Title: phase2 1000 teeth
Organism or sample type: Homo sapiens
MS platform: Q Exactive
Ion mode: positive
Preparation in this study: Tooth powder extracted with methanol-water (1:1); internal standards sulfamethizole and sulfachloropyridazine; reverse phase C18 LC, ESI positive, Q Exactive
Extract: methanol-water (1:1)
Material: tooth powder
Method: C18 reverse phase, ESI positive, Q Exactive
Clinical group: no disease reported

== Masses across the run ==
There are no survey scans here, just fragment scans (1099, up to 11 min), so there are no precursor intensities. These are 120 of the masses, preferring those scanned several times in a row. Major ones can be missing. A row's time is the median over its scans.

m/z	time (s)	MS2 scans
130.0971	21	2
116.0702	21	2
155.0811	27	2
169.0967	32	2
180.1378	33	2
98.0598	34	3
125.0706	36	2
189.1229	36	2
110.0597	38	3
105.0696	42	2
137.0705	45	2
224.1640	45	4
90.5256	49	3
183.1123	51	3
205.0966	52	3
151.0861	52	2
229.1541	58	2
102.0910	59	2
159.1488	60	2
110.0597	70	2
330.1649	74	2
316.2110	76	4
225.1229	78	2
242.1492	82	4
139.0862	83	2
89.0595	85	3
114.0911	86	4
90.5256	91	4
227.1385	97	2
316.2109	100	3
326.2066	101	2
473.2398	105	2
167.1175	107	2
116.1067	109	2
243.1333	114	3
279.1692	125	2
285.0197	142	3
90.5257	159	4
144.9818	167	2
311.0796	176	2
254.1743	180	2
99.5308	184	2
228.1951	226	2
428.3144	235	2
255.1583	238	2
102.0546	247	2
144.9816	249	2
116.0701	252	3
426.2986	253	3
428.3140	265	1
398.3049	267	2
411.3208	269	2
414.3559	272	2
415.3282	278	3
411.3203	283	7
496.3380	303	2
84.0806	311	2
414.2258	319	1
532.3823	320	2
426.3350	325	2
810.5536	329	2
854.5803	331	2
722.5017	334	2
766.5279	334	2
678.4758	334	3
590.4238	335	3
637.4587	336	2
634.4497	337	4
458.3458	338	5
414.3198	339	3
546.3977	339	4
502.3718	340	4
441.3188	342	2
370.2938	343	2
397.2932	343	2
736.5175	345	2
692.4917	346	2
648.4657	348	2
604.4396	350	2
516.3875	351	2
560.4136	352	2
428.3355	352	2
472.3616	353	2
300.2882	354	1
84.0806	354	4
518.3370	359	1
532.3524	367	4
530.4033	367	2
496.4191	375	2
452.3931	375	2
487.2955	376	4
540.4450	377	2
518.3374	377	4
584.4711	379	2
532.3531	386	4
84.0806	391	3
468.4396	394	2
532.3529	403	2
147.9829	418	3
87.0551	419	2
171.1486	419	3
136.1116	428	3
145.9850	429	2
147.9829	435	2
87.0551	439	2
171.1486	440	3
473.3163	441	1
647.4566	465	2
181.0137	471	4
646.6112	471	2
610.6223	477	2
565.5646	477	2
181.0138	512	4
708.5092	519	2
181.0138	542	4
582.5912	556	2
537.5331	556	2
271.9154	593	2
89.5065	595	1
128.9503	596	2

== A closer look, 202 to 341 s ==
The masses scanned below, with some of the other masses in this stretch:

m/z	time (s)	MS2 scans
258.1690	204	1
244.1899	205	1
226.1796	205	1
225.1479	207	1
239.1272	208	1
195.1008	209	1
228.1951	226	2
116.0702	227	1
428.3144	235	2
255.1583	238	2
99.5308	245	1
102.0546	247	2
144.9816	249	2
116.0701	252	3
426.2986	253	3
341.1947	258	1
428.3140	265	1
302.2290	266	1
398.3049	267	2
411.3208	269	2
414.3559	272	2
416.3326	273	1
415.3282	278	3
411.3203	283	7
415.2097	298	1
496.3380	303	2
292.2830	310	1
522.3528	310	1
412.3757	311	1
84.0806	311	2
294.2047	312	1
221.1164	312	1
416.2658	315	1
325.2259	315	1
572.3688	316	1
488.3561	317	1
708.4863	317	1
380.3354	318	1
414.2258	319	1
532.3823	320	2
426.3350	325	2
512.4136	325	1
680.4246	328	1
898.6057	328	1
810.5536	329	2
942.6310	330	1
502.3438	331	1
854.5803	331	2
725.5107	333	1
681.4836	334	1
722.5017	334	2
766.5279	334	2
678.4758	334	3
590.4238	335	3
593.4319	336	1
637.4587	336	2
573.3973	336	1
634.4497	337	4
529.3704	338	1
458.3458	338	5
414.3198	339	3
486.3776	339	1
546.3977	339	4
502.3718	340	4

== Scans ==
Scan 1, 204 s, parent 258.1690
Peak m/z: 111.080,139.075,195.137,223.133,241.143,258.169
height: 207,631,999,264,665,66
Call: Ion formula C13H24NO4+; adduct and structure open. (p = 1.00).
Assigned peaks:
- 111.080 = C7H11O+
- 139.075 = C8H11O2+
- 195.137 = C12H19O2+ (CH5NO2 lost)
- 223.133 = C13H19O3+ (H2O + NH3 lost)
- 241.143 = C13H21O4+ (NH3 lost)
- 258.169 = precursor

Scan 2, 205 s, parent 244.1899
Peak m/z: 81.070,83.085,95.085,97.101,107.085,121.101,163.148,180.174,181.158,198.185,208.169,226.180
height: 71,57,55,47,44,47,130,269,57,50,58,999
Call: C13H26NO3+; most likely C13H25NO3 as [M+H]+. No structure assigned. (p = 0.99). Likely class: Fatty Acyls.
Assigned peaks:
- 81.070 = C6H9+
- 83.085 = C6H11+
- 95.085 = C7H11+
- 97.101 = C7H13+
- 107.085 = C8H11+
- 121.101 = C9H13+
- 163.148 = C12H19+
- 180.174 = C12H22N+ (CH2O2 + H2O lost)
- 181.158 = C12H21O+ (CH5NO2 lost)
- 198.185 = C12H24NO+ (CH2O2 lost)
- 208.169 = C13H22NO+ (2 H2O lost)
- 226.180 = C13H24NO2+ (H2O lost)
Candidates for C13H25NO3 [M+H]+, with the chance of each:
- 13-amino-13-oxotridecanoic acid, NC(=O)CCCCCCCCCCCC(=O)O (in silico) 0.21
- other 0.79

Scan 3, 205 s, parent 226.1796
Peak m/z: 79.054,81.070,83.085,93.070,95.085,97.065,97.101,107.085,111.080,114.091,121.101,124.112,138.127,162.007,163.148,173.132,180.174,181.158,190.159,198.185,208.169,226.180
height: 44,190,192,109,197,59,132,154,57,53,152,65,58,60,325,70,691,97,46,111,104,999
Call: Comes out with scan 2, and together they fit one molecule, C13H25NO3, as [M+H]+ there and [M+H-H2O]+ here. That would make the ion C13H24NO2+.
Assigned peaks:
- 79.054 = C6H7+
- 81.070 = C6H9+
- 83.085 = C6H11+
- 93.070 = C7H9+
- 95.085 = C7H11+
- 97.065 = C6H9O+
- 97.101 = C7H13+
- 107.085 = C8H11+
- 111.080 = C7H11O+
- 114.091 = C6H12NO+
- 121.101 = C9H13+
- 124.112 = C8H14N+
- 138.127 = C9H16N+ (C4H8O2 lost)
- 163.148 = C12H19+ (CH5NO2 lost)
- 173.132 = C13H17+ (2 H2O + NH3 lost)
- 180.174 = C12H22N+ (CH2O2 lost)
- 181.158 = C12H21O+ (CH3NO lost)
- 190.159 = C13H20N+ (2 H2O lost)
- 208.169 = C13H22NO+ (H2O lost)
- 226.180 = precursor

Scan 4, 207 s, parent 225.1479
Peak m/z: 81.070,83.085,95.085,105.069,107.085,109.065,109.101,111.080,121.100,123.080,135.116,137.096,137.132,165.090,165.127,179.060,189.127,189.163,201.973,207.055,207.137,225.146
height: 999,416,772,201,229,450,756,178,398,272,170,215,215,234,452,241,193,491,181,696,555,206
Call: Ion formula C13H21O3+; adduct and structure open. (p = 1.00).
Assigned peaks:
- 81.070 = C6H9+
- 83.085 = C6H11+
- 95.085 = C7H11+
- 105.069 = C8H9+
- 107.085 = C8H11+
- 109.065 = C7H9O+
- 109.101 = C8H13+
- 111.080 = C7H11O+
- 121.100 = C9H13+
- 123.080 = C8H11O+
- 135.116 = C10H15+ (C3H6O3 lost)
- 137.096 = C9H13O+ (C4H8O2 lost)
- 137.132 = C10H17+ (C3H4O3 lost)
- 165.090 = C10H13O2+ (C3H8O lost)
- 165.127 = C11H17O+ (C2H4O2 lost)
- 189.127 = C13H17O+ (2 H2O lost)
- 207.137 = C13H19O2+ (H2O lost)
- 225.146 = precursor

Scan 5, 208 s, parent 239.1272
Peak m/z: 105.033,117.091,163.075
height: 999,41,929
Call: C13H19O4+; most likely C13H18O4 as [M+H]+. No structure assigned. (p = 0.97). Likely class: Benzene and substituted derivatives.
Assigned peaks:
- 105.033 = C7H5O+
- 117.091 = C6H13O2+
- 163.075 = C10H11O2+ (C3H8O2 lost)

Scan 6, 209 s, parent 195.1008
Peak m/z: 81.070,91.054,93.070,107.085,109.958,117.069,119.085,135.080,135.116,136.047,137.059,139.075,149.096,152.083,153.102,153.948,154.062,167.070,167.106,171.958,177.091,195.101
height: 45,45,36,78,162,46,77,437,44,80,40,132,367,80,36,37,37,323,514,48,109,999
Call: C11H15O3+; most likely C11H14O3 as [M+H]+. No structure assigned. (p = 0.85).
Assigned peaks:
- 81.070 = C6H9+
- 91.054 = C7H7+
- 93.070 = C7H9+
- 107.085 = C8H11+ (C3H4O3 lost)
- 117.069 = C9H9+ (C2H6O3 lost)
- 119.085 = C9H11+ (C2H4O3 lost)
- 135.080 = C9H11O+ (C2H4O2 lost)
- 137.059 = C8H9O2+ (C3H6O lost)
- 139.075 = C8H11O2+ (C3H4O lost)
- 149.096 = C10H13O+ (CH2O2 lost)
- 152.083 = C9H12O2+•
- 167.070 = C9H11O3+ (C2H4 lost)
- 167.106 = C10H15O2+ (CO lost)
- 177.091 = C11H13O2+ (H2O lost)
- 195.101 = precursor

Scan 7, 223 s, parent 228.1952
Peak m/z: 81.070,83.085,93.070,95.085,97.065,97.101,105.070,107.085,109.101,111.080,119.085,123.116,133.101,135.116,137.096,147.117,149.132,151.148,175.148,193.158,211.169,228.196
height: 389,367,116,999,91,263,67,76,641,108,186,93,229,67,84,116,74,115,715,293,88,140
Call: Ion formula C13H26NO2+; adduct and structure open. (p = 1.00). Likely class: Fatty Acyls.
Assigned peaks:
- 81.070 = C6H9+
- 83.085 = C6H11+
- 93.070 = C7H9+
- 95.085 = C7H11+
- 97.065 = C6H9O+
- 97.101 = C7H13+
- 105.070 = C8H9+
- 107.085 = C8H11+
- 109.101 = C8H13+
- 111.080 = C7H11O+
- 119.085 = C9H11+
- 123.116 = C9H15+
- 133.101 = C10H13+
- 135.116 = C10H15+
- 147.117 = C11H15+
- 149.132 = C11H17+
- 151.148 = C11H19+ (C2H7NO2 lost)
- 175.148 = C13H19+ (2 H2O + NH3 lost)
- 193.158 = C13H21O+ (H2O + NH3 lost)
- 211.169 = C13H23O2+ (NH3 lost)
- 228.196 = precursor

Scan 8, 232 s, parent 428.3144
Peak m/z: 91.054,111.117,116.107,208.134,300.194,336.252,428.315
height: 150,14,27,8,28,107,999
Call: Ion formula C27H42NO3+; adduct and structure open. (p = 1.00).
Assigned peaks:
- 91.054 = C7H7+
- 111.117 = C8H15+
- 116.107 = C6H14NO+
- 208.134 = C12H18NO2+
- 300.194 = C19H26NO2+
- 336.252 = C20H34NO3+ (C7H8 lost)
- 428.315 = precursor

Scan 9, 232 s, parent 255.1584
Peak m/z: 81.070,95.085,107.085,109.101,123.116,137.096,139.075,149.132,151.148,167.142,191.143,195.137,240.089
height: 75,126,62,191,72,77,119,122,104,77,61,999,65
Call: Ion formula C14H23O4+; adduct and structure open. (p = 0.99).
Assigned peaks:
- 81.070 = C6H9+
- 95.085 = C7H11+
- 107.085 = C8H11+
- 109.101 = C8H13+
- 123.116 = C9H15+
- 137.096 = C9H13O+
- 139.075 = C8H11O2+
- 149.132 = C11H17+
- 151.148 = C11H19+
- 167.142 = C11H19O+ (C3H4O3 lost)
- 191.143 = C13H19O+ (CH2O2 + H2O lost)
- 195.137 = C12H19O2+ (C2H4O2 lost)

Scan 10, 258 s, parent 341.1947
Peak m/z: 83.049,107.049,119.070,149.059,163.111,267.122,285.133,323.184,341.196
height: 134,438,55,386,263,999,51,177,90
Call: Ion formula C18H29O6+; adduct and structure open. (p = 1.00). Likely class: Benzene and substituted derivatives.
Assigned peaks:
- 83.049 = C5H7O+
- 107.049 = C7H7O+
- 119.070 = C5H11O3+
- 149.059 = C9H9O2+
- 163.111 = C11H15O+
- 267.122 = C14H19O5+ (C4H10O lost)
- 285.133 = C14H21O6+ (C4H8 lost)
- 323.184 = C18H27O5+ (H2O lost)
- 341.196 = precursor

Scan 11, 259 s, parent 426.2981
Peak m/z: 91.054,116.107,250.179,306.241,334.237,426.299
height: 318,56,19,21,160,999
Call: C27H40NO3+; most likely C27H40NO3 as [M]+. No structure assigned. (p = 0.76). Likely class: Benzene and substituted derivatives.
Assigned peaks:
- 91.054 = C7H7+
- 116.107 = C6H14NO+
- 250.179 = C15H24NO2+
- 306.241 = C19H32NO2+
- 334.237 = C20H32NO3+ (C7H8 lost)
- 426.299 = precursor

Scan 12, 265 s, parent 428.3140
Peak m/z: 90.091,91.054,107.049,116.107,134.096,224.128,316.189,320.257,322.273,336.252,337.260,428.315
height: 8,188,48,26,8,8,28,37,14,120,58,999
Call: Ion formula C27H42NO3+; adduct and structure open. (p = 1.00).
Assigned peaks:
- 90.091 = C4H12NO+
- 91.054 = C7H7+
- 107.049 = C7H7O+
- 116.107 = C6H14NO+
- 134.096 = C9H12N+
- 224.128 = C12H18NO3+
- 316.189 = C19H26NO3+
- 320.257 = C20H34NO2+
- 322.273 = C20H36NO2+
- 336.252 = C20H34NO3+ (C7H8 lost)
- 337.260 = C20H35NO3+•
- 428.315 = precursor

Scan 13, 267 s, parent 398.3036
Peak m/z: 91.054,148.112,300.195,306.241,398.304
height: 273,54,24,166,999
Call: Ion formula C26H40NO2+; adduct and structure open. (p = 0.99). Likely class: Benzene and substituted derivatives.
Assigned peaks:
- 91.054 = C7H7+
- 148.112 = C10H14N+
- 300.195 = C19H26NO2+ (C7H14 lost)
- 306.241 = C19H32NO2+ (C7H8 lost)
- 398.304 = precursor

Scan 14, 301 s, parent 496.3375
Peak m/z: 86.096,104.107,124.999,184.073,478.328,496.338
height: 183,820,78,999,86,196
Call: lysophosphatidylcholine; LPC 16:0; C24H50NO7P; [M+H]+.
Assigned peaks:
- 86.096 = C5H12N+
- 104.107 = C5H14NO+
- 124.999 = C2H6O4P+
- 184.073 = C5H15NO4P+
- 478.328 = C24H49NO6P+ (H2O lost)
- 496.338 = precursor

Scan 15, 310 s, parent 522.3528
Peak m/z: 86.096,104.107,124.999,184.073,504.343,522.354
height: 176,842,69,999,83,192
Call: LPC 18:1, C26H52NO7P, [M+H]+; lysophosphatidylcholine by its class-specific fragments. The chain is known only by its carbons and double bonds.
Assigned peaks:
- 86.096 = C5H12N+
- 104.107 = C5H14NO+
- 124.999 = C2H6O4P+
- 184.073 = C5H15NO4P+
- 504.343 = C26H51NO6P+ (H2O lost)
- 522.354 = precursor

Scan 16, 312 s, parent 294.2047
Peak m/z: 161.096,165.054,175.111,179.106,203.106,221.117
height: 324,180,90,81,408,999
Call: Ion formula C17H28NO3+; adduct and structure open. (p = 1.00). Likely class: Benzene and substituted derivatives.
Assigned peaks:
- 161.096 = C11H13O+
- 165.054 = C9H9O3+
- 175.111 = C12H15O+
- 179.106 = C11H15O2+
- 221.117 = C13H17O3+ (C4H11N lost)

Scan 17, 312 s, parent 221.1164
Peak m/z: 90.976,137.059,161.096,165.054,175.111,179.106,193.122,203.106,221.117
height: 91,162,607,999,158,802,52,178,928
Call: Ion formula C13H17O3+; adduct and structure open. (p = 1.00).
Assigned peaks:
- 137.059 = C8H9O2+ (C5H8O lost)
- 161.096 = C11H13O+ (C2H4O2 lost)
- 165.054 = C9H9O3+ (C4H8 lost)
- 175.111 = C12H15O+ (CH2O2 lost)
- 179.106 = C11H15O2+ (C2H2O lost)
- 193.122 = C12H17O2+ (CO lost)
- 203.106 = C13H15O2+ (H2O lost)
- 221.117 = precursor

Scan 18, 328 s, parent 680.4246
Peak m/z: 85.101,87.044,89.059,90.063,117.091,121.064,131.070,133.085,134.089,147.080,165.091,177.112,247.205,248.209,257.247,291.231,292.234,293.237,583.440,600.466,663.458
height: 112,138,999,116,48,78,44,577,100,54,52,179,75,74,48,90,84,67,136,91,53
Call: C30H66NO13S+; most likely C30H62O13S as [M+NH4]+. No structure assigned. This scan alone may not settle the call. (p = 0.83).
Assigned peaks:
- 85.101 = C6H13+
- 87.044 = C4H7O2+
- 89.059 = C4H9O2+
- 117.091 = C6H13O2+
- 121.064 = C8H9O+
- 131.070 = C6H11O3+
- 133.085 = C6H13O3+
- 147.080 = C10H11O+
- 165.091 = C10H13O2+
- 177.112 = C8H17O4+
- 247.205 = C17H27O+
- 257.247 = C16H33O2+
- 291.231 = C19H31O2+
- 583.440 = C30H63O10+ (H3NO3S lost)
Candidates for C30H62O13S [M+NH4]+, with the chance of each:
- CCCCCCCCCCCCOCCOCCOCCOCCOCCOCCOCCOCCOCCOS(=O)(=O)O 0.45
- other 0.55

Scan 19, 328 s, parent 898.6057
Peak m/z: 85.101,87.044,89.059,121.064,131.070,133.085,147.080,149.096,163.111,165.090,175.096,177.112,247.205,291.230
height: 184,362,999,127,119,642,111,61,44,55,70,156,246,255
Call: Tentatively CCCCCCCCCc1ccc(OCCOCCOCCOCCOCCOCCOCCOCCOCCOCCOCCOCCOCCOCCOCCO)cc1 or a related isomer (C45H84O16, [M+NH4]+). (p = 0.52).
Assigned peaks:
- 85.101 = C6H13+
- 87.044 = C4H7O2+
- 89.059 = C4H9O2+
- 121.064 = C8H9O+
- 131.070 = C6H11O3+
- 133.085 = C6H13O3+
- 147.080 = C10H11O+
- 149.096 = C10H13O+
- 163.111 = C11H15O+
- 165.090 = C10H13O2+
- 175.096 = C8H15O4+
- 177.112 = C8H17O4+
- 247.205 = C17H27O+
- 291.230 = C19H31O2+
Candidates for C45H84O16 [M+NH4]+, with the chance of each:
- CCCCCCCCCc1ccc(OCCOCCOCCOCCOCCOCCOCCOCCOCCOCCOCCOCCOCCOCCOCCO)cc1 0.39
- CCC(C)CCC(CC)c1ccc(OCCOCCOCCOCCOCCOCCOCCOCCOCCOCCOCCOCCOCCOCCOCCO)cc1 0.04
- other 0.57

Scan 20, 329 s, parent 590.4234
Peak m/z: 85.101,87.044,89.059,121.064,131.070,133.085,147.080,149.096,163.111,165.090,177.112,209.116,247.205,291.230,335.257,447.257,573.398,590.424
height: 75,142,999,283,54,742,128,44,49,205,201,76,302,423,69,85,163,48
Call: Tentatively CCCCCCCCCc1ccc(OCCOCCOCCOCCOCCOCCOCCOCCO)cc1 or a related isomer (C31H56O9, [M+NH4]+). (p = 0.52). Likely class: Phenol ethers.
Assigned peaks:
- 85.101 = C6H13+
- 87.044 = C4H7O2+
- 121.064 = C8H9O+
- 131.070 = C6H11O3+
- 147.080 = C10H11O+
- 149.096 = C10H13O+
- 163.111 = C11H15O+
- 165.090 = C10H13O2+
- 209.116 = C12H17O3+
- 247.205 = C17H27O+
- 291.230 = C19H31O2+
- 447.257 = C22H39O9+
- 573.398 = C31H57O9+ (NH3 lost)
- 590.424 = precursor
Candidates for C31H56O9 [M+NH4]+, with the chance of each:
- CCCCCCCCCc1ccc(OCCOCCOCCOCCOCCOCCOCCOCCO)cc1 0.30
- CCCCCCC(C)(C)c1ccc(OCCOCCOCCOCCOCCOCCOCCOCCO)cc1 0.20
- other 0.50

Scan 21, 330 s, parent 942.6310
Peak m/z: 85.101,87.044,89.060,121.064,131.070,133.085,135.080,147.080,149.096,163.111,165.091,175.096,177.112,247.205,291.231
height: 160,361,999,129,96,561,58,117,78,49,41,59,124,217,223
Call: Tentatively CCCCCCCCCc1ccc(OCCOCCOCCOCCOCCOCCOCCOCCOCCOCCOCCOCCOCCOCCOCCOCCO)cc1 or a related isomer (C47H88O17, [M+NH4]+). (p = 0.50).
Assigned peaks:
- 85.101 = C6H13+
- 87.044 = C4H7O2+
- 89.060 = C4H9O2+
- 121.064 = C8H9O+
- 131.070 = C6H11O3+
- 133.085 = C6H13O3+
- 135.080 = C9H11O+
- 147.080 = C10H11O+
- 149.096 = C10H13O+
- 163.111 = C11H15O+
- 165.091 = C10H13O2+
- 175.096 = C8H15O4+
- 177.112 = C8H17O4+
- 247.205 = C17H27O+
- 291.231 = C19H31O2+
Candidates for C47H88O17 [M+NH4]+, with the chance of each:
- CCCCCCCCCc1ccc(OCCOCCOCCOCCOCCOCCOCCOCCOCCOCCOCCOCCOCCOCCOCCOCCO)cc1 0.22
- other 0.78

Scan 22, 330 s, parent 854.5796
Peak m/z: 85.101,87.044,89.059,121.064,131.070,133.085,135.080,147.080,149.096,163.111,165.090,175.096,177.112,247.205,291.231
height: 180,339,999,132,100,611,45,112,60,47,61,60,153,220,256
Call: Tentatively CCCCCCCCCc1ccc(OCCOCCOCCOCCOCCOCCOCCOCCOCCOCCOCCOCCOCCOCCO)cc1 or a related isomer (C43H80O15, [M+NH4]+). (p = 0.52).
Assigned peaks:
- 85.101 = C6H13+
- 87.044 = C4H7O2+
- 89.059 = C4H9O2+
- 121.064 = C8H9O+
- 131.070 = C6H11O3+
- 133.085 = C6H13O3+
- 135.080 = C9H11O+
- 147.080 = C10H11O+
- 149.096 = C10H13O+
- 163.111 = C11H15O+
- 165.090 = C10H13O2+
- 175.096 = C8H15O4+
- 177.112 = C8H17O4+
- 247.205 = C17H27O+
- 291.231 = C19H31O2+
Candidates for C43H80O15 [M+NH4]+, with the chance of each:
- CCCCCCCCCc1ccc(OCCOCCOCCOCCOCCOCCOCCOCCOCCOCCOCCOCCOCCOCCO)cc1 0.33
- CCC(C)CCC(CC)c1ccc(OCCOCCOCCOCCOCCOCCOCCOCCOCCOCCOCCOCCOCCOCCO)cc1 0.06
- CCCCCCC(C)(C)c1ccc(OCCOCCOCCOCCOCCOCCOCCOCCOCCOCCOCCOCCOCCOCCO)cc1 0.04
- other 0.57

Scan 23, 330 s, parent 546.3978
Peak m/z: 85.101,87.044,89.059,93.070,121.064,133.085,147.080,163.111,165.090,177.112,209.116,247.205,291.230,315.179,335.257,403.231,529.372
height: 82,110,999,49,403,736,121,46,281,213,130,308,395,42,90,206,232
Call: Tentatively CCCCCCCCCc1ccc(OCCOCCOCCOCCOCCOCCOCCO)cc1 or a related isomer (C29H52O8, [M+NH4]+). (p = 0.52). Likely class: Benzene and substituted derivatives.
Assigned peaks:
- 85.101 = C6H13+
- 87.044 = C4H7O2+
- 93.070 = C7H9+
- 121.064 = C8H9O+
- 147.080 = C10H11O+
- 163.111 = C11H15O+
- 165.090 = C10H13O2+
- 209.116 = C12H17O3+
- 247.205 = C17H27O+
- 291.230 = C19H31O2+
- 315.179 = C16H27O6+
- 403.231 = C20H35O8+
- 529.372 = C29H53O8+ (NH3 lost)
Candidates for C29H52O8 [M+NH4]+, with the chance of each:
- CCCCCCCCCc1ccc(OCCOCCOCCOCCOCCOCCOCCO)cc1 0.22
- CCCCCCC(C)(C)c1ccc(OCCOCCOCCOCCOCCOCCOCCO)cc1 0.18
- other 0.60

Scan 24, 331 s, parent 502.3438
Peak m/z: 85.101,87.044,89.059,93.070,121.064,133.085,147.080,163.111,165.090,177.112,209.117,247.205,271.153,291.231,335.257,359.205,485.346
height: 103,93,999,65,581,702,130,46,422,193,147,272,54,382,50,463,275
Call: Low-mass fragments fit 93.070 C7H9+, 89.059 C4H9O2+, 87.044 C4H7O2+, 85.101 C6H13+.

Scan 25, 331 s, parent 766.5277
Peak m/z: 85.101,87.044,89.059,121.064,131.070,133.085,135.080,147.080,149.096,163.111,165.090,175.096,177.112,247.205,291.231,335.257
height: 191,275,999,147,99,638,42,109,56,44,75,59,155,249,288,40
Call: Tentatively CCCCCCCCCc1ccc(OCCOCCOCCOCCOCCOCCOCCOCCOCCOCCOCCOCCO)cc1 or a related isomer (C39H72O13, [M+NH4]+). (p = 0.52).
Assigned peaks:
- 85.101 = C6H13+
- 87.044 = C4H7O2+
- 89.059 = C4H9O2+
- 121.064 = C8H9O+
- 131.070 = C6H11O3+
- 133.085 = C6H13O3+
- 135.080 = C9H11O+
- 147.080 = C10H11O+
- 149.096 = C10H13O+
- 163.111 = C11H15O+
- 165.090 = C10H13O2+
- 175.096 = C8H15O4+
- 177.112 = C8H17O4+
- 247.205 = C17H27O+
- 291.231 = C19H31O2+
- 335.257 = C21H35O3+
Candidates for C39H72O13 [M+NH4]+, with the chance of each:
- CCCCCCCCCc1ccc(OCCOCCOCCOCCOCCOCCOCCOCCOCCOCCOCCOCCO)cc1 0.33
- CCCCCCC(C)(C)c1ccc(OCCOCCOCCOCCOCCOCCOCCOCCOCCOCCOCCOCCO)cc1 0.04
- other 0.63

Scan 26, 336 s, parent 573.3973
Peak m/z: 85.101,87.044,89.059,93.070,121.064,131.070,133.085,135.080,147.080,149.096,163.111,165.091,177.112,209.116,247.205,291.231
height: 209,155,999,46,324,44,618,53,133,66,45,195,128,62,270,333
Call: Appears at about the same time as scan 20, and together they fit one molecule, C31H56O9, as [M+NH4]+ there and [M+H]+ here. Tentatively CCCCCCCCCc1ccc(OCCOCCOCCOCCOCCOCCOCCOCCO)cc1 or a related isomer (C31H56O9, [M+H]+). (p = 0.52). Likely class: Phenol ethers.
Assigned peaks:
- 85.101 = C6H13+
- 87.044 = C4H7O2+
- 93.070 = C7H9+
- 121.064 = C8H9O+
- 131.070 = C6H11O3+
- 135.080 = C9H11O+
- 147.080 = C10H11O+
- 149.096 = C10H13O+
- 163.111 = C11H15O+
- 165.091 = C10H13O2+
- 209.116 = C12H17O3+
- 247.205 = C17H27O+
- 291.231 = C19H31O2+
Candidates for C31H56O9 [M+H]+, with the chance of each:
- CCCCCCCCCc1ccc(OCCOCCOCCOCCOCCOCCOCCOCCO)cc1 0.25
- CCCCCCC(C)(C)c1ccc(OCCOCCOCCOCCOCCOCCOCCOCCO)cc1 0.06
- CCC(C)CCC(CC)c1ccc(OCCOCCOCCOCCOCCOCCOCCOCCO)cc1 0.03
- other 0.66

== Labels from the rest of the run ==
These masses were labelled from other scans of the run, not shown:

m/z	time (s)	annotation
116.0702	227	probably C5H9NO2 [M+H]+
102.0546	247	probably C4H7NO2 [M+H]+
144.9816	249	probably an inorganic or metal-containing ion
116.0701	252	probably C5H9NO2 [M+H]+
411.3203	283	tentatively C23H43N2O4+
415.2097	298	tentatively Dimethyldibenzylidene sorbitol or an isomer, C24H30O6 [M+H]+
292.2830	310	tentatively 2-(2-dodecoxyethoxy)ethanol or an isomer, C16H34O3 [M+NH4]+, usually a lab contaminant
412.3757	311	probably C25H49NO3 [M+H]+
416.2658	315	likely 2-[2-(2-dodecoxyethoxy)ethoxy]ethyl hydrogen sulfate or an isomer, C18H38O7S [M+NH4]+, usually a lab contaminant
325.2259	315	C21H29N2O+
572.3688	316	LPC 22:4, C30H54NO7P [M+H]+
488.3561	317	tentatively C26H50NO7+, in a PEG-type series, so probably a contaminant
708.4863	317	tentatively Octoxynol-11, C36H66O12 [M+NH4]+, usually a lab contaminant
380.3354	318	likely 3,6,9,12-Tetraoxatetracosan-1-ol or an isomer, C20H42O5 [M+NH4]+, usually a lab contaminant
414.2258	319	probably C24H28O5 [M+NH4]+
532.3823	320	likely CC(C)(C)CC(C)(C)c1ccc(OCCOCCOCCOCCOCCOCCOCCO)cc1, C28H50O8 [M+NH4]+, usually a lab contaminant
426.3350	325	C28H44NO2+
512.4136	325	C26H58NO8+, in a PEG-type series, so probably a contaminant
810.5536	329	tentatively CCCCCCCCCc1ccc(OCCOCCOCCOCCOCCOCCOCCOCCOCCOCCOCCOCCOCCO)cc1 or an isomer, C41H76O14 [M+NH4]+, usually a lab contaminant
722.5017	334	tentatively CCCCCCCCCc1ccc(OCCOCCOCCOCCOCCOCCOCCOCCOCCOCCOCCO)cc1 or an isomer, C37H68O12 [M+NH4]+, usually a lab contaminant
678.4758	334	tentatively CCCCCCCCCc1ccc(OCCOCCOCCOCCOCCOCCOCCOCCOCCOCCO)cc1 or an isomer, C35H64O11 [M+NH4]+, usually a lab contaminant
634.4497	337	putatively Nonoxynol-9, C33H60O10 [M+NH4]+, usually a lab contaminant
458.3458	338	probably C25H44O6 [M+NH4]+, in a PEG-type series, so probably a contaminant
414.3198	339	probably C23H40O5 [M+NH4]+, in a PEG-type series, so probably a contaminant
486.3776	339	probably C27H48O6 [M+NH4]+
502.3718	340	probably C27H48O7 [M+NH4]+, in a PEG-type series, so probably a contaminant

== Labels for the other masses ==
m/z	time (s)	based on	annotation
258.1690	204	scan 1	C13H24NO4+
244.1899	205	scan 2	probably C13H25NO3 [M+H]+
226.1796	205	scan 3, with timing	probably [M+H-H2O]+ of the molecule that gives 244.1899 (C13H25NO3)
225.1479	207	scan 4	C13H21O3+
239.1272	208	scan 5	probably C13H18O4 [M+H]+
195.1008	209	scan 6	probably C11H14O3 [M+H]+
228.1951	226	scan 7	C13H26NO2+
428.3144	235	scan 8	C27H42NO3+
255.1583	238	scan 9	C14H23O4+
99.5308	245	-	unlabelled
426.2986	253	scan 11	probably C27H40NO3 [M]+
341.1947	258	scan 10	C18H29O6+
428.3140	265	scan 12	C27H42NO3+
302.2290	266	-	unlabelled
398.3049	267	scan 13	C26H40NO2+
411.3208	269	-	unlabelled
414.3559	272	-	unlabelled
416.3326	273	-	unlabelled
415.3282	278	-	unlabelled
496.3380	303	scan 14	LPC 16:0, C24H50NO7P [M+H]+
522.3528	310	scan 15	LPC 18:1, C26H52NO7P [M+H]+
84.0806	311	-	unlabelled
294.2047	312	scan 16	C17H28NO3+
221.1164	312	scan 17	C13H17O3+
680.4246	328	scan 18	probably C30H62O13S [M+NH4]+
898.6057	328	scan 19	tentatively CCCCCCCCCc1ccc(OCCOCCOCCOCCOCCOCCOCCOCCOCCOCCOCCOCCOCCOCCOCCO)cc1 or an isomer, C45H84O16 [M+NH4]+, usually a lab contaminant
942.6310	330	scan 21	tentatively CCCCCCCCCc1ccc(OCCOCCOCCOCCOCCOCCOCCOCCOCCOCCOCCOCCOCCOCCOCCOCCO)cc1 or an isomer, C47H88O17 [M+NH4]+, usually a lab contaminant
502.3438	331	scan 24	unlabelled
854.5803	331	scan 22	tentatively CCCCCCCCCc1ccc(OCCOCCOCCOCCOCCOCCOCCOCCOCCOCCOCCOCCOCCOCCO)cc1 or an isomer, C43H80O15 [M+NH4]+, usually a lab contaminant
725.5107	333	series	likely a PEG-type polymer or detergent, in a series with steps of C2H4O
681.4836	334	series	likely a PEG-type polymer or detergent, in a series with steps of C2H4O
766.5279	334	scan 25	tentatively CCCCCCCCCc1ccc(OCCOCCOCCOCCOCCOCCOCCOCCOCCOCCOCCOCCO)cc1 or an isomer, C39H72O13 [M+NH4]+, usually a lab contaminant
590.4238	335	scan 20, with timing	probably [M+NH4]+ of the molecule that gives 573.3973 (tentatively CCCCCCCCCc1ccc(OCCOCCOCCOCCOCCOCCOCCOCCO)cc1 or an isomer), usually a lab contaminant
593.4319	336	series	likely a PEG-type polymer or detergent, in a series with steps of C2H4O
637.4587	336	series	likely a PEG-type polymer or detergent, in a series with steps of C2H4O
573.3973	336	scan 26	tentatively CCCCCCCCCc1ccc(OCCOCCOCCOCCOCCOCCOCCOCCO)cc1 or an isomer, C31H56O9 [M+H]+, usually a lab contaminant
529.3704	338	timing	probably [M+H]+ of the molecule that gives 546.3977 (tentatively CCCCCCCCCc1ccc(OCCOCCOCCOCCOCCOCCOCCO)cc1 or an isomer), usually a lab contaminant
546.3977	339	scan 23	tentatively CCCCCCCCCc1ccc(OCCOCCOCCOCCOCCOCCOCCO)cc1 or an isomer, C29H52O8 [M+NH4]+, usually a lab contaminant

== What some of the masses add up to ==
- At 205 s, 2 masses probably come from one molecule, C13H25NO3: 244.1899 [M+H]+ and 226.1796 [M+H-H2O]+.
- At 336 s, 2 masses probably come from one molecule, tentatively CCCCCCCCCc1ccc(OCCOCCOCCOCCOCCOCCOCCOCCO)cc1 or an isomer (C31H56O9), usually a lab contaminant: 573.3973 [M+H]+ and 590.4238 [M+NH4]+.
- At 339 s, 2 masses probably come from one molecule, tentatively CCCCCCCCCc1ccc(OCCOCCOCCOCCOCCOCCOCCO)cc1 or an isomer (C29H52O8), usually a lab contaminant: 546.3977 [M+NH4]+ and 529.3704 [M+H]+.